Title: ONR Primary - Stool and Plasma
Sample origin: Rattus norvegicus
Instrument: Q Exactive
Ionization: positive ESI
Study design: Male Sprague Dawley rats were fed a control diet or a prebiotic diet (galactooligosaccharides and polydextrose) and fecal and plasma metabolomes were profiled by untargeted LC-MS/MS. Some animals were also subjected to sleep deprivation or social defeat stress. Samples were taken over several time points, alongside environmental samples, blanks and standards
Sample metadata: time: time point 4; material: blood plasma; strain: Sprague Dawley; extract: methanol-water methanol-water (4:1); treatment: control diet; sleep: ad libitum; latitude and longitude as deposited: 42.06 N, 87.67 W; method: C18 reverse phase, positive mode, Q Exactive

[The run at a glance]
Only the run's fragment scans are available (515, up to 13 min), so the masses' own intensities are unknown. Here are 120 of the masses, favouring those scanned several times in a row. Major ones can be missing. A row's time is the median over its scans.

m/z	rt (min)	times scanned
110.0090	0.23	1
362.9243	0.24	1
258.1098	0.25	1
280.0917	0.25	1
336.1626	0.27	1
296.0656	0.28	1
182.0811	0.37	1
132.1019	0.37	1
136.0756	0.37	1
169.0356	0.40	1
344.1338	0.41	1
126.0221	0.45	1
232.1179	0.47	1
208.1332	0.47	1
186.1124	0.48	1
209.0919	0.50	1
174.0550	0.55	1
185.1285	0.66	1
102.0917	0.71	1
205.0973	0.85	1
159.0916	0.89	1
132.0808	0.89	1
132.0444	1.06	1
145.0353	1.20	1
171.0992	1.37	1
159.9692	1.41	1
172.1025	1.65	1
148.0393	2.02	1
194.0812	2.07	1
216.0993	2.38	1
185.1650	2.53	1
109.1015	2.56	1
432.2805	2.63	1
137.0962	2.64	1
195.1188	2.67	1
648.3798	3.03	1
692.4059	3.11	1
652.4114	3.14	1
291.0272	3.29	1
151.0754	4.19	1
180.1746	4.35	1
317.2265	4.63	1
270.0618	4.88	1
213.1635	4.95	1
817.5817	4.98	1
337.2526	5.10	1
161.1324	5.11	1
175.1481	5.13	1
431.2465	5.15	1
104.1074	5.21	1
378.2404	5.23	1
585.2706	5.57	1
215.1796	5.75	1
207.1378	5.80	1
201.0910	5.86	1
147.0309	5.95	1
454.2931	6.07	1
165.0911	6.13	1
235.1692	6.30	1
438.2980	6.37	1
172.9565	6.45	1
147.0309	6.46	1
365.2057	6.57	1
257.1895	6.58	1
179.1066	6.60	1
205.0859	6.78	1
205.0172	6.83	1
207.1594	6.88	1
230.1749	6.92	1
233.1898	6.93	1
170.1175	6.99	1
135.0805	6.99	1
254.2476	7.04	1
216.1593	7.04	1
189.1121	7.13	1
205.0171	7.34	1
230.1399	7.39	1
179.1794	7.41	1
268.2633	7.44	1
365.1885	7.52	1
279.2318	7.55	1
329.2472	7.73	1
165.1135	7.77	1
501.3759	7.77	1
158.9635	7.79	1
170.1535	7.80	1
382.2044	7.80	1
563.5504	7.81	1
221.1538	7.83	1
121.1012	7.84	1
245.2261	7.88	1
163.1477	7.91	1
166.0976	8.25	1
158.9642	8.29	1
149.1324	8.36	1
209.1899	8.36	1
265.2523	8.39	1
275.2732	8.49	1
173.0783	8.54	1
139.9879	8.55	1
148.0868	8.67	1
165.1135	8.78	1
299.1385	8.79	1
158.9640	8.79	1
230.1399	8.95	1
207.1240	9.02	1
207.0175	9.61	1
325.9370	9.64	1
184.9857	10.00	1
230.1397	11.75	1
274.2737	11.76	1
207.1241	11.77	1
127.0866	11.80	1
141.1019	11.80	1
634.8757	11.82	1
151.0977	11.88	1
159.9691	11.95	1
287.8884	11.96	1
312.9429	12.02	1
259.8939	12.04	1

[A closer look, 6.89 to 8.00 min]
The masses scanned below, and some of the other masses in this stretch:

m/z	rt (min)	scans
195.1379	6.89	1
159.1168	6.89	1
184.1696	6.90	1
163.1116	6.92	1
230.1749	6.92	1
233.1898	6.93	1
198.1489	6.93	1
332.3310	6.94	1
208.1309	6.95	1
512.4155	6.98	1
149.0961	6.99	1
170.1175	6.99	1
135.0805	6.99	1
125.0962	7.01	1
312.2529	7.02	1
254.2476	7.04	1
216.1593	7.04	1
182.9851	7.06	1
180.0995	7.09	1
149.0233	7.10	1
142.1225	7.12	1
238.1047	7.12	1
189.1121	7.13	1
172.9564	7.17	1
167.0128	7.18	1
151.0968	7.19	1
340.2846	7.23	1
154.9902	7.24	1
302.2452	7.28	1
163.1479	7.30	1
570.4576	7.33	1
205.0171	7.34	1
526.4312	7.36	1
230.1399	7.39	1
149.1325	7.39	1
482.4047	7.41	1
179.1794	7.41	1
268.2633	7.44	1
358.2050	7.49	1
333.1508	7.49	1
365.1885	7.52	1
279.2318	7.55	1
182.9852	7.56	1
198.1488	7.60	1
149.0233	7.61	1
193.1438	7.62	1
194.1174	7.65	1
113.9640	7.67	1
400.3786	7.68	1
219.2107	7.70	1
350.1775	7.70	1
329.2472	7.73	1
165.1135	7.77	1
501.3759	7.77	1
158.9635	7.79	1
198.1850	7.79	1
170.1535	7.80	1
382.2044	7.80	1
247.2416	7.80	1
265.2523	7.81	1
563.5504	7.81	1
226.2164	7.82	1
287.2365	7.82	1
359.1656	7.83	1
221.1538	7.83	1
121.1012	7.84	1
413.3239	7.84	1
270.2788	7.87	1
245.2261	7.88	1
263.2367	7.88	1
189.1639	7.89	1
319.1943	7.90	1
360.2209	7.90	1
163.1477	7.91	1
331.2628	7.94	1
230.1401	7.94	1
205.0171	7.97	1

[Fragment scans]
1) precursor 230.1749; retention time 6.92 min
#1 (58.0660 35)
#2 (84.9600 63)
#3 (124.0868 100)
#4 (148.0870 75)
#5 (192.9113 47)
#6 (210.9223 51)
Ion formula C12H24NO3+; adduct and structure open. This scan alone may not settle the call.

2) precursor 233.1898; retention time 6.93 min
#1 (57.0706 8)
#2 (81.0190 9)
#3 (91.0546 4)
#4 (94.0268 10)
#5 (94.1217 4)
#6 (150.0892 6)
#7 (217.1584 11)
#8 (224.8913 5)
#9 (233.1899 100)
Ion formula C16H25O+; adduct and structure open. This scan alone may not settle the call.

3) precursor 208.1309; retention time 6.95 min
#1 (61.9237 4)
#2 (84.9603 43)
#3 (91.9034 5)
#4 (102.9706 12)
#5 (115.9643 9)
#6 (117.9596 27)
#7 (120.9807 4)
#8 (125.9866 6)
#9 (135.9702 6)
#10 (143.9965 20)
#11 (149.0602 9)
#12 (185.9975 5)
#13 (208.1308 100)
Best ion formula, uncertain: C10H19NNaO2+. This ion alone may not settle the call. Much of the strong signal is not assigned to this ion.

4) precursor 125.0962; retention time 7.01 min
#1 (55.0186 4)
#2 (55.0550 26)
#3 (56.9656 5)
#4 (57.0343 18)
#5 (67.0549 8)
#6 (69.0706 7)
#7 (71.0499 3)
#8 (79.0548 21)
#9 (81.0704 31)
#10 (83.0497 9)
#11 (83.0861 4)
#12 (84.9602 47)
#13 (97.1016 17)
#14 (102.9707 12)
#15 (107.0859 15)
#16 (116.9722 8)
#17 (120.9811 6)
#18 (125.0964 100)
Neutral losses: H2O to 107.0859, CO to 97.1016, C2H6O to 79.0548, C5H8 to 57.0343. Ion C8H13O+, likely [M+H]+ of C8H12O; structure open.

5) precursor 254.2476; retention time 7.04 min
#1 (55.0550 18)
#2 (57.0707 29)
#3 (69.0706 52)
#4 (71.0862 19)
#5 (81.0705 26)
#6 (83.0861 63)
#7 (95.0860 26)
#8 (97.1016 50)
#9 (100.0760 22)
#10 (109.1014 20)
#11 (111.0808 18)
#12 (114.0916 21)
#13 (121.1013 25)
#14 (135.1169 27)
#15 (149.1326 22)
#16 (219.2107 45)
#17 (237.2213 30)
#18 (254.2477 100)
Neutral losses: NH3 to 237.2213, H2O + NH3 to 219.2107. Ion C16H32NO+, likely [M+H]+ of C16H31NO; structure open. Likely class: Fatty Acyls.

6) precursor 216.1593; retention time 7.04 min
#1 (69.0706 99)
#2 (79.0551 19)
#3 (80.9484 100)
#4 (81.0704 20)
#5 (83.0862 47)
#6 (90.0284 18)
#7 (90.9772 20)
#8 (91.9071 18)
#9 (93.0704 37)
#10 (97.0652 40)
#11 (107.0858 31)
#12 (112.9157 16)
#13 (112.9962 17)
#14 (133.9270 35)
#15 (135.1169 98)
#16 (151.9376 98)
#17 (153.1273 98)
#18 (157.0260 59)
Ion formula C11H22NO3+; adduct and structure open.

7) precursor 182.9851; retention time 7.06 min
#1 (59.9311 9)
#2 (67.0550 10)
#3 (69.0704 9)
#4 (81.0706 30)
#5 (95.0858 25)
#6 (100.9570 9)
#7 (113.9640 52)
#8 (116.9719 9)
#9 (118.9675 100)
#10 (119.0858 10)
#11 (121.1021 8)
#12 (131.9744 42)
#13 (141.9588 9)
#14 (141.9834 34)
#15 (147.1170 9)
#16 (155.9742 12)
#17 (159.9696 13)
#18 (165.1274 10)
Likely inorganic or metal-containing ion.

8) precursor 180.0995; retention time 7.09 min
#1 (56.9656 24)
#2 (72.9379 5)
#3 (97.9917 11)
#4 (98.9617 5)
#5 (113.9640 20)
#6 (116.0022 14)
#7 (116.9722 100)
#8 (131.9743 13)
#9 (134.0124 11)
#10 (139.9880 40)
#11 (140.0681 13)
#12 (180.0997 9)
Best ion formula, uncertain: C8H15NNaO2+. This ion alone may not settle the call. Much of the strong signal is not assigned to this ion.

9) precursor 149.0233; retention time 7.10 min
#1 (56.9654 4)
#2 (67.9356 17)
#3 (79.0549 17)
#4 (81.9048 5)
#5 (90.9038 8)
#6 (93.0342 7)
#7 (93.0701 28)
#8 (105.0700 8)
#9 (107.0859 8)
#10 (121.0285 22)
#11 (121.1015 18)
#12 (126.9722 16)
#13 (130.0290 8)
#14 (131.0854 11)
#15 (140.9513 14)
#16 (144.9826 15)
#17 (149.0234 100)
Neutral losses: CO to 121.0285. Fragment formulas: 121.0285 C7H5O2+, 93.0342 C6H5O+. Best ion formula, uncertain: C8H5O3+.

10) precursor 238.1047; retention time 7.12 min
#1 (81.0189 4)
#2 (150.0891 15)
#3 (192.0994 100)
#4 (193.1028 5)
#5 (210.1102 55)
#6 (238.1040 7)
Neutral losses: CO to 210.1102, CH2O2 to 192.0994. Assigned product ions: 210.1102 C9H17NNaO3+, 192.0994 C9H15NNaO2+, 150.0891 C7H13NNaO+. Best ion formula, uncertain: C10H17NNaO4+.

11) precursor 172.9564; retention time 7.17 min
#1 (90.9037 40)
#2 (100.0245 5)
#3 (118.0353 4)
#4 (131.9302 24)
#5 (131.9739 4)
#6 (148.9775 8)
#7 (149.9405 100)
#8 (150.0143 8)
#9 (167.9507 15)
Likely inorganic or metal-containing ion.

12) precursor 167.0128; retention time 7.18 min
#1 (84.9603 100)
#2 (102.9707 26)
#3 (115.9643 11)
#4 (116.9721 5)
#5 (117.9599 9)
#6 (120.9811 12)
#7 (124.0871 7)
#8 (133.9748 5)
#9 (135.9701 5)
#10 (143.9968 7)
Likely inorganic or metal-containing ion.

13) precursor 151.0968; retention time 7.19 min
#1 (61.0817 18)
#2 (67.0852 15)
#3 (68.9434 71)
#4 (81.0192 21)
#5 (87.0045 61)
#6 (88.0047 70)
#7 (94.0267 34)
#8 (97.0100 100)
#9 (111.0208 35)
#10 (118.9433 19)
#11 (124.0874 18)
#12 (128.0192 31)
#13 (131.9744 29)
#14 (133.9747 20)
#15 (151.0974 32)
Ion formula C6H15O4+; adduct and structure open. This scan alone may not settle the call. Much of the strong signal is not assigned to this ion.

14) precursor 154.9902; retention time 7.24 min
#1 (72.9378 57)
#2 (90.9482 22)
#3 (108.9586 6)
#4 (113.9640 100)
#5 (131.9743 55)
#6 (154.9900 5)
Likely inorganic or metal-containing ion.

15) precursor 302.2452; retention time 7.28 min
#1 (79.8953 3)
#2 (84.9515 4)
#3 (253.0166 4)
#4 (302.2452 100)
Ion formula C18H33NNaO+; adduct and structure open. This ion alone may not settle the call.

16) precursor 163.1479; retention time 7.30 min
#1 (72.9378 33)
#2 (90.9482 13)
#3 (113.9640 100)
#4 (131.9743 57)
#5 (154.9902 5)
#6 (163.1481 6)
Ion formula C12H19+; adduct and structure open. This scan alone may not settle the call. Much of the strong signal is not assigned to this ion.

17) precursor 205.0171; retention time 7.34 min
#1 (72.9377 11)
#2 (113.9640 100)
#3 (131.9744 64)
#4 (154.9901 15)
Likely inorganic or metal-containing ion.

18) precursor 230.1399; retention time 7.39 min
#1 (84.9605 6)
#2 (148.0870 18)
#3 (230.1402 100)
Best ion formula, uncertain: C12H16N5+. This scan alone may not settle the call.

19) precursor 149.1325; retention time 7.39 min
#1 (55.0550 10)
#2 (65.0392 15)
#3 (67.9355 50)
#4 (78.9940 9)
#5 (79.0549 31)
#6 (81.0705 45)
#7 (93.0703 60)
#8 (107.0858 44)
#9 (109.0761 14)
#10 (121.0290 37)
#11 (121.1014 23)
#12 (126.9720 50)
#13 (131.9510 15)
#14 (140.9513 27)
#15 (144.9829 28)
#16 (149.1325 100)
Neutral losses: C2H4 to 121.1014, C3H6 to 107.0858, C4H8 to 93.0703, C5H8 to 81.0705. Fragments: 93.0703 C7H9+, 81.0705 C6H9+. Ion formula C11H17+; adduct and structure open.

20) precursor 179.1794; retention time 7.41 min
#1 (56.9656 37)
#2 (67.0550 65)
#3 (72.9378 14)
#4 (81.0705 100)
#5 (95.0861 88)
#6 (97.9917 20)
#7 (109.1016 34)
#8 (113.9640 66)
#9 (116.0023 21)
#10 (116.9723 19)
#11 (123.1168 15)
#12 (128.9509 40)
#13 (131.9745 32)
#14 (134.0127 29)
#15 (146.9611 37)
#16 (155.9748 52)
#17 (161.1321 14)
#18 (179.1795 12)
Neutral losses: C4H8 to 123.1168. Ion formula C13H23+; adduct and structure open. Much of the strong signal is not assigned to this ion.

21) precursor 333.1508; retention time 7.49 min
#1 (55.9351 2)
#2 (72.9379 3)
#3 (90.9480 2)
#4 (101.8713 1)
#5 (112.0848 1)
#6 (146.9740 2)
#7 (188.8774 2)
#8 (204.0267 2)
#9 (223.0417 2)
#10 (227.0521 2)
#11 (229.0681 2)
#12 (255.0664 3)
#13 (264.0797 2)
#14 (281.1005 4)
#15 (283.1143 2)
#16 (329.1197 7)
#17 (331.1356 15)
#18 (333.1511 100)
Probably not a sample metabolite as such: iron adduct ion, FeC18H29O2+.

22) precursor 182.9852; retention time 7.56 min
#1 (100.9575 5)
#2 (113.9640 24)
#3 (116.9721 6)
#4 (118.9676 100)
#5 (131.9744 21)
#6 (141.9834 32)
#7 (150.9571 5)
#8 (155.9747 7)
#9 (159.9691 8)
Likely inorganic or metal-containing ion.

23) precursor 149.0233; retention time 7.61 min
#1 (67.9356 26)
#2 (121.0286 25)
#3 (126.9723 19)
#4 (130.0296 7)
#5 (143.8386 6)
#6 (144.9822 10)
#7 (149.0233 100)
Neutral losses: CO to 121.0286. Ion formula C8H5O3+; adduct and structure open. This scan alone may not settle the call.

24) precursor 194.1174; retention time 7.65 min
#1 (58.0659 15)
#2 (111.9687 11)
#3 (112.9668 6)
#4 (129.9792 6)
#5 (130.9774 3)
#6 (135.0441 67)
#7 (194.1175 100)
Neutral losses: C3H9N to 135.0441. Ion formula C11H16NO2+; adduct and structure open. This scan alone may not settle the call.
Chance of each structure for C11H16NO2 [M]+: 0.47 (4-carboxyphenyl)methyl-trimethylazanium, C[N+](C)(C)Cc1ccc(C(=O)O)cc1; 0.53 none of these

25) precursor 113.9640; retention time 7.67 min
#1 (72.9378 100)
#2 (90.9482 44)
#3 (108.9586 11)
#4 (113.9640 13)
Probably not a sample metabolite as such: iron adduct ion, FeC2H4NO+.

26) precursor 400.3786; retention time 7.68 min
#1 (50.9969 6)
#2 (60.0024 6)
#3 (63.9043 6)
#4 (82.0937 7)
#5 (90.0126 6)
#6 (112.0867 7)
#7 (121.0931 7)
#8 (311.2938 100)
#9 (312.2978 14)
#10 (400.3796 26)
Ion formula C24H50NO3+; adduct and structure open.

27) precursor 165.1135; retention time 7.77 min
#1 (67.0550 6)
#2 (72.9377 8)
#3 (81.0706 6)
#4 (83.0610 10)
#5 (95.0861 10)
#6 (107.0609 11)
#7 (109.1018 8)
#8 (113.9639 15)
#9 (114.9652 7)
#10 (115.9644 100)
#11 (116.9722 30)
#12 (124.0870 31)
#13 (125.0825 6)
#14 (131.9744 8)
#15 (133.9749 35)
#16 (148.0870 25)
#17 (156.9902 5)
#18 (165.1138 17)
Neutral losses: NH3 to 148.0870. Best ion formula, uncertain: C8H13N4+. Much of the strong signal is not assigned to this ion.

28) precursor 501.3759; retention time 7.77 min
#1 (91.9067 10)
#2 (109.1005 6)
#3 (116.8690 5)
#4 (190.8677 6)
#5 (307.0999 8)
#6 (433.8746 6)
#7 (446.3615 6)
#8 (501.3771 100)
Best ion formula, uncertain: C26H54NaO7+. This ion alone may not settle the call.

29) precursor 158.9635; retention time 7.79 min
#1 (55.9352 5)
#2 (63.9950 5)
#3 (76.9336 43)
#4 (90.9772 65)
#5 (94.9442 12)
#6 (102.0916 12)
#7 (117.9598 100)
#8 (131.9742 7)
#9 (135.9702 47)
Likely salt cluster ion.

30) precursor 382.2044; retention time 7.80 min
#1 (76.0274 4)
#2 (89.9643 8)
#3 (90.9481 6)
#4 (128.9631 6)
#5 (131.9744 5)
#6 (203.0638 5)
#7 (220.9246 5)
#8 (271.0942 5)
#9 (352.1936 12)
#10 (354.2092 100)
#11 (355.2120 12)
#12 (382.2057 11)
Neutral losses: CO to 354.2092, CH2O to 352.1936.

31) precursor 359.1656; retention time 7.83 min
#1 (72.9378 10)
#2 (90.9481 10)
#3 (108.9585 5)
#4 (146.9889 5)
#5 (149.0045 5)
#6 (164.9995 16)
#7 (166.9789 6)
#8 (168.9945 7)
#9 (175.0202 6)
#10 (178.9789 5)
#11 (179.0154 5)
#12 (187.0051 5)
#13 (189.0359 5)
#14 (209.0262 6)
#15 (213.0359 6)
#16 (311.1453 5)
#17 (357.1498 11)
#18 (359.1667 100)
Probably not a sample metabolite as such: iron adduct ion, FeC17H34NOCl+.

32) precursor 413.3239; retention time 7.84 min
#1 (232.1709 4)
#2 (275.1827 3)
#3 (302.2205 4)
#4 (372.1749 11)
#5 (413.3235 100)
Ion formula C22H46NaO5+; adduct and structure open. This ion alone may not settle the call.

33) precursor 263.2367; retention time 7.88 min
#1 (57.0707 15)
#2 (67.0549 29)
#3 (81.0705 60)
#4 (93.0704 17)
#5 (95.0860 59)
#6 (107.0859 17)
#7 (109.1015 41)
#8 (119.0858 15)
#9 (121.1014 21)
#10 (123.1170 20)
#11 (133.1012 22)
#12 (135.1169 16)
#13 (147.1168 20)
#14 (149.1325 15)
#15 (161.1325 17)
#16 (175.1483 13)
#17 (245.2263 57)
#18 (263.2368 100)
Neutral losses: H2O to 245.2263. Fragments: 245.2263 C18H29+, 109.1015 C8H13+, 95.0860 C7H11+, 81.0705 C6H9+. Ion formula C18H31O+; adduct and structure open. Likely class: Fatty Acyls.

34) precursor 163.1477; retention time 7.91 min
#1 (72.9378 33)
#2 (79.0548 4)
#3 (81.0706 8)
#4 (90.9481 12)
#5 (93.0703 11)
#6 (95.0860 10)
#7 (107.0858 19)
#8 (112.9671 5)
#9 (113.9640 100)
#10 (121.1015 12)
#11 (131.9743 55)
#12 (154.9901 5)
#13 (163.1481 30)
Neutral losses: C3H6 to 121.1015, C4H8 to 107.0858, C5H8 to 95.0860. Ion formula C12H19+; adduct and structure open. This scan alone may not settle the call. Much of the strong signal is not assigned to this ion.

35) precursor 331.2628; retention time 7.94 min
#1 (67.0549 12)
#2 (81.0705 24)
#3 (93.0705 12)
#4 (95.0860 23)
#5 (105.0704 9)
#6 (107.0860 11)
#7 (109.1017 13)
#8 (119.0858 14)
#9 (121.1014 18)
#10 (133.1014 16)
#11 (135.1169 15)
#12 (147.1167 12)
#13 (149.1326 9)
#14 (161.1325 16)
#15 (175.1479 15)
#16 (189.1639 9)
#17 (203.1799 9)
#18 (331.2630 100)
Assigned ions: 121.1014 C9H13+, 95.0860 C7H11+, 81.0705 C6H9+. Tentatively the lipid FA 22:4;O (C22H36O3, [M+H-H2O]+).

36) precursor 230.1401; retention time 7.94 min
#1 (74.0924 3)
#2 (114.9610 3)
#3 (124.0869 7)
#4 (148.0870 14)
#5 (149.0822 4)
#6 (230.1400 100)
Assigned product ions: 148.0870 C8H10N3+, 124.0869 C6H10N3+. Best ion formula, uncertain: C12H16N5+.

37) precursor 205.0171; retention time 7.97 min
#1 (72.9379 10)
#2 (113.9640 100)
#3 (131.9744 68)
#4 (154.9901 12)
Likely inorganic or metal-containing ion.

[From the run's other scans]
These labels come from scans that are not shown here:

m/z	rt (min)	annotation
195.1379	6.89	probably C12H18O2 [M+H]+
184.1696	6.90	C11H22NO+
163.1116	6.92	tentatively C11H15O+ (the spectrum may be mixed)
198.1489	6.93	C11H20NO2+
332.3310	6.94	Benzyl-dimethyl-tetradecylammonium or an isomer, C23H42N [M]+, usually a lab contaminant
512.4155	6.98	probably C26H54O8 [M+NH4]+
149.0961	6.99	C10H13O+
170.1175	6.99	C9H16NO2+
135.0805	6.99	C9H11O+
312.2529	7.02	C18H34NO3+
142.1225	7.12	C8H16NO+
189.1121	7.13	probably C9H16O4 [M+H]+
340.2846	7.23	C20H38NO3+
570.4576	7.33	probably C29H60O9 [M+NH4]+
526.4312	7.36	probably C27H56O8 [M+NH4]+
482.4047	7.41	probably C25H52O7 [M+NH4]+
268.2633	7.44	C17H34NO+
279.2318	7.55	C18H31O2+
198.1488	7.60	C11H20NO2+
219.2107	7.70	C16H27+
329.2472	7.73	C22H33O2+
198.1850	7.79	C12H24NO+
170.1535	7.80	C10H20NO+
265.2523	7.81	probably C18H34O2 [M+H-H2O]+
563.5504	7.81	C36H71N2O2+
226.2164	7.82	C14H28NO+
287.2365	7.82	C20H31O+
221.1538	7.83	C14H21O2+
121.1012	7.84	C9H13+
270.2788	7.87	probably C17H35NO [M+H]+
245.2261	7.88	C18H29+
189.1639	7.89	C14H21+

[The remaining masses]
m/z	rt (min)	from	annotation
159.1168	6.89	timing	probably [M+H-2H2O]+ of the molecule that gives 195.1379 (C12H18O2)
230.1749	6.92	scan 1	probably C12H24NO3+
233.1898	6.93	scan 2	probably C16H25O+
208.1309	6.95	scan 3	tentatively C10H19NNaO2+ (the spectrum may be mixed)
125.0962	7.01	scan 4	probably C8H12O [M+H]+
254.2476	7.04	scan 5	probably C16H31NO [M+H]+
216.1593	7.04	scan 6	C11H22NO3+
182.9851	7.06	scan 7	probably an inorganic or metal-containing ion
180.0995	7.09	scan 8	tentatively C8H15NNaO2+ (the spectrum may be mixed)
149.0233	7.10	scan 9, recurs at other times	tentatively C8H5O3+ (perhaps background, or a peak's tail)
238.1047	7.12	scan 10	tentatively C10H17NNaO4+
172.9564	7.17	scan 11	probably an inorganic or metal-containing ion
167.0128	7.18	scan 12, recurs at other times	probably an inorganic or metal-containing ion (perhaps background, or a peak's tail)
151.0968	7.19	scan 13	probably C6H15O4+ (the spectrum may be mixed)
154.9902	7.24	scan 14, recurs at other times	probably an inorganic or metal-containing ion (perhaps background, or a peak's tail)
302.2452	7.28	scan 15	probably C18H33NNaO+
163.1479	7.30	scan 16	probably C12H19+ (the spectrum may be mixed)
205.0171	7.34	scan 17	probably an inorganic or metal-containing ion
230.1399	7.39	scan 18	tentatively C12H16N5+
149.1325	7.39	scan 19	probably C11H17+
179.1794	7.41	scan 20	probably C13H23+ (the spectrum may be mixed)
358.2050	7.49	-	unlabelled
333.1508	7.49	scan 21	probably an iron adduct ion
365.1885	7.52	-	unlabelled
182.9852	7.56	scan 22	probably an inorganic or metal-containing ion
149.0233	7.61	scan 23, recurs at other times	probably C8H5O3+ (perhaps background, or a peak's tail)
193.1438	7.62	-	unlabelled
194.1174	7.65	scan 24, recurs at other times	probably C11H16NO2+ (perhaps background, or a peak's tail)
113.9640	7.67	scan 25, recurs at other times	probably an iron adduct ion (perhaps background, or a peak's tail)
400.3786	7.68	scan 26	probably C24H50NO3+
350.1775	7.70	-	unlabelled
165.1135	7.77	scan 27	tentatively C8H13N4+ (the spectrum may be mixed)
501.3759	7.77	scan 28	tentatively C26H54NaO7+
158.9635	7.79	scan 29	probably a salt cluster ion
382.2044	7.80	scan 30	unlabelled
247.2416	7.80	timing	probably [M+H-2H2O]+ of the molecule that gives 265.2523 (C18H34O2)
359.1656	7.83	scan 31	probably an iron adduct ion
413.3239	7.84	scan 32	probably C22H46NaO5+
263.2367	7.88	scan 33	C18H31O+
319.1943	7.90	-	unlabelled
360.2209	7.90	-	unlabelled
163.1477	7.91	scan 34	probably C12H19+ (the spectrum may be mixed)
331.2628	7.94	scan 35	tentatively FA 22:4;O, C22H36O3 [M+H-H2O]+
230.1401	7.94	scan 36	tentatively C12H16N5+
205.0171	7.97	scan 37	probably an inorganic or metal-containing ion

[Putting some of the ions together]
- At 6.89 min, 2 masses probably come from one molecule, C12H18O2: 195.1379 [M+H]+ and 159.1168 [M+H-2H2O]+.
- At 7.81 min, 2 masses probably come from one molecule, C18H34O2: 265.2523 [M+H-H2O]+ and 247.2416 [M+H-2H2O]+.